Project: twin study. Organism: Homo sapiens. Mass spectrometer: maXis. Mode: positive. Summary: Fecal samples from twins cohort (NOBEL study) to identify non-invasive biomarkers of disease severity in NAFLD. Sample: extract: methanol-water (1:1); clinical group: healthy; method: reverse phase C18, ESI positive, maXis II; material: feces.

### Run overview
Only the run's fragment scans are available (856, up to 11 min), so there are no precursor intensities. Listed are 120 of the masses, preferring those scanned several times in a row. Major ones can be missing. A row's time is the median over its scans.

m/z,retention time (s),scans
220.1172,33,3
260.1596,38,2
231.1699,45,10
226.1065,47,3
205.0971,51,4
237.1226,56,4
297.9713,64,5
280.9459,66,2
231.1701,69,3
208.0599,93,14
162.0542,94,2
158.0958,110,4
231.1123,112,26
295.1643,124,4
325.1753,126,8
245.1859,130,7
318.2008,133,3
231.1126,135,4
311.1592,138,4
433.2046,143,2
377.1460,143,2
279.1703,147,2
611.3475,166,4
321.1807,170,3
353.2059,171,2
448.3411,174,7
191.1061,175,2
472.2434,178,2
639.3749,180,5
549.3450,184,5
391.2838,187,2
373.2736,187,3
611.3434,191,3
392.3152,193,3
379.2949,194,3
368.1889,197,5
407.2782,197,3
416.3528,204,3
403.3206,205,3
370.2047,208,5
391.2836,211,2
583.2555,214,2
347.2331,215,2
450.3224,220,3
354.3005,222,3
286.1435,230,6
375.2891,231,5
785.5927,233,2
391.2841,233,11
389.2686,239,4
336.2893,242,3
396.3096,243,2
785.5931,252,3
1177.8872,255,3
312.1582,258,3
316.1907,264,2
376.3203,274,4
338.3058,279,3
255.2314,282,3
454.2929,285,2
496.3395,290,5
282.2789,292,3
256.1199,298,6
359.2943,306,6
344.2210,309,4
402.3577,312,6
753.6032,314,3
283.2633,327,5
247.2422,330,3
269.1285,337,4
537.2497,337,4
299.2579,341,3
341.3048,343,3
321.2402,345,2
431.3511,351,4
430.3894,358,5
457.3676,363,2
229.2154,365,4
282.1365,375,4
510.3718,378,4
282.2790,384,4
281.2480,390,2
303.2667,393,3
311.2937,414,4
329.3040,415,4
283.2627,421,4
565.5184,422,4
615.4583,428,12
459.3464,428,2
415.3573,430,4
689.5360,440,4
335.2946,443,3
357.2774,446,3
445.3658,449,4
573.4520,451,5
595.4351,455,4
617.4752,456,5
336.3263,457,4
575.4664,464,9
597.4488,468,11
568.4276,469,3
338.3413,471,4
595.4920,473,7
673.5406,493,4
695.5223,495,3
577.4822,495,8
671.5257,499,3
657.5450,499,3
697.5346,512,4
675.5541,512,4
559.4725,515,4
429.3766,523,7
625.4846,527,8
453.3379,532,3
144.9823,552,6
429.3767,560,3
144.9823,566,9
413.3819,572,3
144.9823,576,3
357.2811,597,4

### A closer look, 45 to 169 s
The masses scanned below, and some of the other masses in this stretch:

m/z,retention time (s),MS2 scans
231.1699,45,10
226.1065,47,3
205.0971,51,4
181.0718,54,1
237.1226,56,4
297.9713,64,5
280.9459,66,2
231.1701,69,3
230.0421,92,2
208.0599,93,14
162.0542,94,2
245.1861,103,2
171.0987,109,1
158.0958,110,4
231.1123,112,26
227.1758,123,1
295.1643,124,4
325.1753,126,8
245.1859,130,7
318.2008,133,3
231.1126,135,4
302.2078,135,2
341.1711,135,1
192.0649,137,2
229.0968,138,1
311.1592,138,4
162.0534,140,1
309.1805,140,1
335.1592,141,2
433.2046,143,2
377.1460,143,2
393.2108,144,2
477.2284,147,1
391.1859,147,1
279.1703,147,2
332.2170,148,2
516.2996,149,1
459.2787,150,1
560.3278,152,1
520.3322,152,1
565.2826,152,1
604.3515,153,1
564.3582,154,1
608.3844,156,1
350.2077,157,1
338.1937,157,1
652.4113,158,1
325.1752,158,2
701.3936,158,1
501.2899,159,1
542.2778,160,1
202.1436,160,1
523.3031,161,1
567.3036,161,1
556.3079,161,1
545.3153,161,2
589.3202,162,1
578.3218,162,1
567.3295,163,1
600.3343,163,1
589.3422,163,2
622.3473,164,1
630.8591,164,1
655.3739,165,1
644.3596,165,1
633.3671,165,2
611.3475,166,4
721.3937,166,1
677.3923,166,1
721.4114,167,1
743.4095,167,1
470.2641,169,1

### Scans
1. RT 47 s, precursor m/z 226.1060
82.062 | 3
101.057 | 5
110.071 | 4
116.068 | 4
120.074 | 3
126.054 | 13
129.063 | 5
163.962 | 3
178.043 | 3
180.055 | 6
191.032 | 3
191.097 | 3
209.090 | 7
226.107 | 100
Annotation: Ion formula probably C11H16NO4+. This scan alone may not settle the call.

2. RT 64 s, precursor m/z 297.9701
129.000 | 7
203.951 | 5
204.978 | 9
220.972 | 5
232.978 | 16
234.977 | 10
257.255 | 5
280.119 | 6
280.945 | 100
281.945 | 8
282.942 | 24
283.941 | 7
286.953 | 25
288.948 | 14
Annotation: Likely Hydrochlorothiazide, NS(=O)(=O)c1cc2c(cc1Cl)NCNS2(=O)=O (C7H8ClN3O4S2, [M+H]+). Likely class: Benzothiazines.
Ranked candidates for C7H8ClN3O4S2 [M+H]+: Hydrochlorothiazide, NS(=O)(=O)c1cc2c(cc1Cl)NCNS2(=O)=O: 0.87; not listed: 0.13

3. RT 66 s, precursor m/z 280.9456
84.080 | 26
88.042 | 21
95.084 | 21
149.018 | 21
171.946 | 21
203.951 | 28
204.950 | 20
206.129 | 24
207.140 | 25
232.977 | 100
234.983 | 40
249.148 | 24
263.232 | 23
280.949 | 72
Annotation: Comes out with scan 2, and together they fit one molecule, C7H8ClN3O4S2, as [M+H]+ there and [M+H-NH3]+ here. From this scan alone: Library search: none. Formula: undetermined.

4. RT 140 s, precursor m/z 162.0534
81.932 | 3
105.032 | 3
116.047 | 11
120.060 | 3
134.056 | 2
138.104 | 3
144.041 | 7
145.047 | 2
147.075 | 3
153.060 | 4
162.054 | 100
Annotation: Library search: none. Formula: undetermined. Losses from the precursor: CH2O2 to 116.047.

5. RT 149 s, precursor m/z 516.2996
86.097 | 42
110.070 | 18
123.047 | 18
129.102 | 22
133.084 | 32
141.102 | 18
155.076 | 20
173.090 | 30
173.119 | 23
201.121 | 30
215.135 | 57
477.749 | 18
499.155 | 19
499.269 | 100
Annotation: Ion formula probably C22H46NO12+. This scan alone may not settle the call. Some main peaks are unassigned, so the spectrum may be mixed.

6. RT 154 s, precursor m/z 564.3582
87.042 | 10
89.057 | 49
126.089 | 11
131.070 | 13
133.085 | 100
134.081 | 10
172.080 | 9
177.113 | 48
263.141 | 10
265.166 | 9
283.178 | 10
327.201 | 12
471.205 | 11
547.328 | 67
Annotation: Ion formula C24H54NO13+; adduct and structure open. Likely class: Organooxygen compounds.

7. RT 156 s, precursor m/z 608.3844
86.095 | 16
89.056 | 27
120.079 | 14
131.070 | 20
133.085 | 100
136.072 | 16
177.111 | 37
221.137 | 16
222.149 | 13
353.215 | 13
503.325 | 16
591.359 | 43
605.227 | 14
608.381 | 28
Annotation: C26H54O14, seen as [M+NH4]+; assigned to HO-PEG13-OH, OCCOCCOCCOCCOCCOCCOCCOCCOCCOCCOCCOCCOCCO. Likely class: Organooxygen compounds.
Ranked candidates for C26H54O14 [M+NH4]+: HO-PEG13-OH, OCCOCCOCCOCCOCCOCCOCCOCCOCCOCCOCCOCCOCCO: 1.00; not listed: 0.00

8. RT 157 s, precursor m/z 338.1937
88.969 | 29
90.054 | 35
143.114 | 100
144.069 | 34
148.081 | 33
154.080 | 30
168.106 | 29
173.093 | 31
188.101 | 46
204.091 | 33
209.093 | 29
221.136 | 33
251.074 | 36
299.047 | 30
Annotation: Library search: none. Formula: undetermined. By mass alone: 90.054 C3H8NO2+.

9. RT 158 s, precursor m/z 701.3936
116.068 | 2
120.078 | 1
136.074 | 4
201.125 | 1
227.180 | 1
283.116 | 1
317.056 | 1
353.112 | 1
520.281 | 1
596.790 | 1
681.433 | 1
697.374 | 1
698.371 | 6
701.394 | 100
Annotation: Ion formula C30H62NaO16+; adduct and structure open. Another ion of the same compound would help confirm this.

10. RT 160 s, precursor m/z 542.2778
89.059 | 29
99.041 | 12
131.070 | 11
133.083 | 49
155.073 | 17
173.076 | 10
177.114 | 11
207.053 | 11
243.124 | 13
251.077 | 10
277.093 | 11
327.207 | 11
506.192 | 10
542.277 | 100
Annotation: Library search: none. Formula: undetermined. By mass alone: 89.059 C4H9O2+. Commonly read as 89.059 (polyethylene glycol unit), though other structures fit.

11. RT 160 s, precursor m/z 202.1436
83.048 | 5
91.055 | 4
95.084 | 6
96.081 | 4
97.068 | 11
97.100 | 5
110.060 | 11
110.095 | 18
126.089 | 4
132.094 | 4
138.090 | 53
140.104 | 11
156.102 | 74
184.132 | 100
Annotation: Ion C10H20NO3+, likely [M+H]+ of C10H19NO3; structure open.
Ranked candidates for C10H19NO3 [M+H]+: 3-(3-ethoxy-2-hydroxypropyl)piperidin-2-one, CCOCC(O)CC1CCCNC1=O: 0.08; 4-(2-ethoxyethyl)piperidine-4-carboxylic acid, CCOCCC1(C(=O)O)CCNCC1: 0.07; not listed: 0.85

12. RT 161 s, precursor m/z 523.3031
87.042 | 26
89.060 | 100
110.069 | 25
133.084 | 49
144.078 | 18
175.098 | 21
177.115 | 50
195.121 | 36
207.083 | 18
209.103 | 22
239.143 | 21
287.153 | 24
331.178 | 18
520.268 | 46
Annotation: Ion formula probably C30H44NaO6+. This scan alone may not settle the call.

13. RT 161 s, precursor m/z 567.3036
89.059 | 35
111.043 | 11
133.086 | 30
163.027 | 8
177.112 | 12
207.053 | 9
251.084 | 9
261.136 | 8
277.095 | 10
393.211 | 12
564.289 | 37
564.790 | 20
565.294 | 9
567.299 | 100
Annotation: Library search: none. Formula: undetermined. By mass alone: 133.086 C6H13O3+, 89.059 C4H9O2+. Commonly read as 133.086 (polyethylene glycol unit), 89.059 (polyethylene glycol unit), though other structures fit.

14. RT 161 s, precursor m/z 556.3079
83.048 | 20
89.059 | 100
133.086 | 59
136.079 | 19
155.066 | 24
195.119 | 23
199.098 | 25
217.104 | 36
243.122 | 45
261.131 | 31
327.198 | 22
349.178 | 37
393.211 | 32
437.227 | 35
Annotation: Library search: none. Formula: undetermined. By mass alone: 133.086 C6H13O3+, 89.059 C4H9O2+. Commonly read as 133.086 (polyethylene glycol unit), 89.059 (polyethylene glycol unit), though other structures fit.

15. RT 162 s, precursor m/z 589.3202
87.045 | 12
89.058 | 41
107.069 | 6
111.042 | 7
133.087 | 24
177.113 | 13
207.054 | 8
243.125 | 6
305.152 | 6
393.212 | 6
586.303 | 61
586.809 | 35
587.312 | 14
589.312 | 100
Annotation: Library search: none. Formula: undetermined. By mass alone: 107.069 C4H11O3+, 87.045 C4H7O2+.

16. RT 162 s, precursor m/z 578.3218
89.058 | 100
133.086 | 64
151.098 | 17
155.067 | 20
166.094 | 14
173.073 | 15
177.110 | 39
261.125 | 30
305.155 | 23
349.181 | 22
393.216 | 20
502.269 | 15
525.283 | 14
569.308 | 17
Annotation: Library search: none. Formula: undetermined. By mass alone: 133.086 C6H13O3+, 89.058 C4H9O2+. Commonly read as 133.086 (polyethylene glycol unit), 89.058 (polyethylene glycol unit), though other structures fit.

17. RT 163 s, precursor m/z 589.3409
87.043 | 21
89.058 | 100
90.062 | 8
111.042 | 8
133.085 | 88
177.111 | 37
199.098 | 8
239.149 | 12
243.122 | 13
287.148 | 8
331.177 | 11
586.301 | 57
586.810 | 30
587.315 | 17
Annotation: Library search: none. Formula: undetermined. By mass alone: 89.058 C4H9O2+, 87.043 C4H7O2+. Commonly read as 89.058 (polyethylene glycol unit), though other structures fit.

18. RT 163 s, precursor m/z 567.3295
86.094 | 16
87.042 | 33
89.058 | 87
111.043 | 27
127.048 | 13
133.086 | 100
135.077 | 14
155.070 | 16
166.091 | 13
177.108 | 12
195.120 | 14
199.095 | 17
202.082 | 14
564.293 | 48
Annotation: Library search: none. Formula: undetermined. By mass alone: 155.070 C8H11O3+, 133.086 C6H13O3+. Commonly read as 133.086 (polyethylene glycol unit), though other structures fit.

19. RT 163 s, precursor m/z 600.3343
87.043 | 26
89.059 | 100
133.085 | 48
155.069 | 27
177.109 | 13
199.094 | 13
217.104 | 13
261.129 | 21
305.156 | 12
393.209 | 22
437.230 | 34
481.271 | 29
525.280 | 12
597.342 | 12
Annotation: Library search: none. Formula: undetermined. By mass alone: 89.059 C4H9O2+, 87.043 C4H7O2+. Commonly read as 89.059 (polyethylene glycol unit), though other structures fit.

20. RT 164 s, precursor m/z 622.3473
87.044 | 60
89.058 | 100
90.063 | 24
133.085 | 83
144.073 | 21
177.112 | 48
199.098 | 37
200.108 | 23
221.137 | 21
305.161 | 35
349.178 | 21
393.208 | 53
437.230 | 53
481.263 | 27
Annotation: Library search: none. Formula: undetermined. By mass alone: 89.058 C4H9O2+, 87.044 C4H7O2+. Commonly read as 89.058 (polyethylene glycol unit), though other structures fit.

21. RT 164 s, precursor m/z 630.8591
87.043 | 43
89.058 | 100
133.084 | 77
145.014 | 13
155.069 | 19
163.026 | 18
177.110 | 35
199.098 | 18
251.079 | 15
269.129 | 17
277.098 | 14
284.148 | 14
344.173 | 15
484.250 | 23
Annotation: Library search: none. Formula: undetermined. By mass alone: 89.058 C4H9O2+, 87.043 C4H7O2+. Commonly read as 89.058 (polyethylene glycol unit), though other structures fit.

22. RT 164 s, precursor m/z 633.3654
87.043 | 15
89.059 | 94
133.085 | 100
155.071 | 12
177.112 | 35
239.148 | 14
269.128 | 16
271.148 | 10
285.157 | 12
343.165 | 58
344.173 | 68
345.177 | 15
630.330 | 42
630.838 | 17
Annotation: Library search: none. Formula: undetermined. By mass alone: 89.059 C4H9O2+, 87.043 C4H7O2+. Commonly read as 89.059 (polyethylene glycol unit), though other structures fit.

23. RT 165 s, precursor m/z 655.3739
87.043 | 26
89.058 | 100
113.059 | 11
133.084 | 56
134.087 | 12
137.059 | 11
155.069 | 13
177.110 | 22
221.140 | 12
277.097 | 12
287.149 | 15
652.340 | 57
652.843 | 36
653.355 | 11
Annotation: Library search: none. Formula: undetermined. By mass alone: 87.043 C4H7O2+.

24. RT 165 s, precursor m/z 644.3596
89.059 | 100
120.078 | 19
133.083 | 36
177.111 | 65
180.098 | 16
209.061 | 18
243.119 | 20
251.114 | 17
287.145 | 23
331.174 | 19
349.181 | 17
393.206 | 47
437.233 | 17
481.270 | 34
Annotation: Ion formula probably C28H50N7O10+. The call may need more than this one scan.

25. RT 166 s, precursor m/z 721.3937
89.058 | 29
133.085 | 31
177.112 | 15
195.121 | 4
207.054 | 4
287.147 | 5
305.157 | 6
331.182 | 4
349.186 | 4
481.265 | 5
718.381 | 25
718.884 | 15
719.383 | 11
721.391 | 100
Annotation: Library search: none. Formula: undetermined. By mass alone: 89.058 C4H9O2+. Commonly read as 89.058 (polyethylene glycol unit), though other structures fit.

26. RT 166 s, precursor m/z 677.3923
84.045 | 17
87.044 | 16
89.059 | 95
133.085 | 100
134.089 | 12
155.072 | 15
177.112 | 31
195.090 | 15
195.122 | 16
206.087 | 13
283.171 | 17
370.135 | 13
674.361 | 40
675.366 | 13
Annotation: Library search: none. Formula: undetermined. By mass alone: 89.059 C4H9O2+, 87.044 C4H7O2+. Commonly read as 89.059 (polyethylene glycol unit), though other structures fit.

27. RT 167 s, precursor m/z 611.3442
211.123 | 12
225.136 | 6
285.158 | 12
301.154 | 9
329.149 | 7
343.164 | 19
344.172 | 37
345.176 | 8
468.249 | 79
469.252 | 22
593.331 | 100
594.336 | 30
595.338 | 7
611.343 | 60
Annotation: Ion C33H47N4O7+, likely [M+H]+ of C33H46N4O7; structure open. Likely class: Tetrapyrroles and derivatives.

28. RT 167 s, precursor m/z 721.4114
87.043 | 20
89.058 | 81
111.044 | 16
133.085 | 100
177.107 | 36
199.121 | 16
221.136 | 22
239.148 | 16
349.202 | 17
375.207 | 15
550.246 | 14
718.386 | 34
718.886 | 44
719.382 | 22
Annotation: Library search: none. Formula: undetermined. By mass alone: 111.044 C6H7O2+, 87.043 C4H7O2+.

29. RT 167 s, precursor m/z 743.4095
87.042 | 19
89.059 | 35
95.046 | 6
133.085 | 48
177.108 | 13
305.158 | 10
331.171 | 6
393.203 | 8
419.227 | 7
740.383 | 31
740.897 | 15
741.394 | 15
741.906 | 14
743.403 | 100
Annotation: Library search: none. Formula: undetermined. By mass alone: 89.059 C4H9O2+. Commonly read as 89.059 (polyethylene glycol unit), though other structures fit.

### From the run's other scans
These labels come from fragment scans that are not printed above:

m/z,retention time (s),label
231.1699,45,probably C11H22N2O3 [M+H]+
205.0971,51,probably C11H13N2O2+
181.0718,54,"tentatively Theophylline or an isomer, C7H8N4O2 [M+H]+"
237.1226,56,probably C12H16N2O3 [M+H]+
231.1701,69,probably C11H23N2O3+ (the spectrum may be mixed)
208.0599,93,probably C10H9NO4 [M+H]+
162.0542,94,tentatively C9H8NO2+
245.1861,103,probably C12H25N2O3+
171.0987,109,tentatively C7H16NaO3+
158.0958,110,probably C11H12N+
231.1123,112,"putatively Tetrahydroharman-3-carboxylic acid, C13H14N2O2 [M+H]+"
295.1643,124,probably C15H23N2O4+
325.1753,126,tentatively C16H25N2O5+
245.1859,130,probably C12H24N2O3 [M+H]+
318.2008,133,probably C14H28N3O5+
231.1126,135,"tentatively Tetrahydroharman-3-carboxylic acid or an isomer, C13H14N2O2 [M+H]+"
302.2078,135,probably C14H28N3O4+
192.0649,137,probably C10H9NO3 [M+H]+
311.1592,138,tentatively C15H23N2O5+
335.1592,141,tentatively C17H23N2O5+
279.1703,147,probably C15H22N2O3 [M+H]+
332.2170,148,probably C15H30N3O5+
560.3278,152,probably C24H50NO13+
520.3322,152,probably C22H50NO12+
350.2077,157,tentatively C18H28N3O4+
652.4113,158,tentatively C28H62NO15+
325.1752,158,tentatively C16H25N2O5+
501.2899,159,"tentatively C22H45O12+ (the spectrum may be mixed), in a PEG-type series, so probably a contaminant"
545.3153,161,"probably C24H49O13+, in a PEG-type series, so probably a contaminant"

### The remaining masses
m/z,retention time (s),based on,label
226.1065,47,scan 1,tentatively C11H16NO4+
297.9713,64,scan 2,"likely Hydrochlorothiazide, C7H8ClN3O4S2 [M+H]+"
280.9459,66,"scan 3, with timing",probably [M+H-NH3]+ of the molecule that gives 297.9713 (likely Hydrochlorothiazide)
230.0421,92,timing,probably [M+Na]+ of the molecule that gives 208.0599 (C10H9NO4)
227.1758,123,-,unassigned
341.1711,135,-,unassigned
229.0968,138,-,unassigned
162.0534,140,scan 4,unassigned
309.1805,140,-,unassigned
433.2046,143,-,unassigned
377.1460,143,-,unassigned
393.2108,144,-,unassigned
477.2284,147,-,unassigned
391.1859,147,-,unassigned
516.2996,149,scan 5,tentatively C22H46NO12+ (the spectrum may be mixed)
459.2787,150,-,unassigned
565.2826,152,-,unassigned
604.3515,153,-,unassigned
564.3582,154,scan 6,C24H54NO13+
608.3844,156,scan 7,"HO-PEG13-OH, C26H54O14 [M+NH4]+, usually a lab contaminant"
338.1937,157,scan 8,unassigned
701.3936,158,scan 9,probably C30H62NaO16+
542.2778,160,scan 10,unassigned
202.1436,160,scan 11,probably C10H19NO3 [M+H]+
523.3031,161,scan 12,"tentatively C30H44NaO6+, in a PEG-type series, so probably a contaminant"
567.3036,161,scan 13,unassigned
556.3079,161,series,"likely a PEG-type polymer or detergent, in a series 44.026 Da apart in neutral mass"
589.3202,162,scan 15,unassigned
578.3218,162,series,"likely a PEG-type polymer or detergent, in a series 44.026 Da apart in neutral mass"
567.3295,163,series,"likely a PEG-type polymer or detergent, in a series 44.026 Da apart in neutral mass"
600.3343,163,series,"likely a PEG-type polymer or detergent, in a series 44.026 Da apart in neutral mass"
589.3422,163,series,"likely a PEG-type polymer or detergent, in a series 44.026 Da apart in neutral mass"
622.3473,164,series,"likely a PEG-type polymer or detergent, in a series 44.026 Da apart in neutral mass"
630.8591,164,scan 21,unassigned
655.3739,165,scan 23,unassigned
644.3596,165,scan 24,tentatively C28H50N7O10+
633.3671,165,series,"likely a PEG-type polymer or detergent, in a series 44.026 Da apart in neutral mass"
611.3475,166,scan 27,probably C33H46N4O7 [M+H]+
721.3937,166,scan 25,unassigned
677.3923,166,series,"likely a PEG-type polymer or detergent, in a series 44.026 Da apart in neutral mass"
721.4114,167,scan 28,unassigned
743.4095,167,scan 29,unassigned
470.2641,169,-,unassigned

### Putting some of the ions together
- At 64 s, 2 masses probably come from one molecule, likely Hydrochlorothiazide (C7H8ClN3O4S2): 297.9713 [M+H]+ and 280.9459 [M+H-NH3]+.
- At 93 s, 2 masses probably come from one molecule, C10H9NO4: 208.0599 [M+H]+ and 230.0421 [M+Na]+.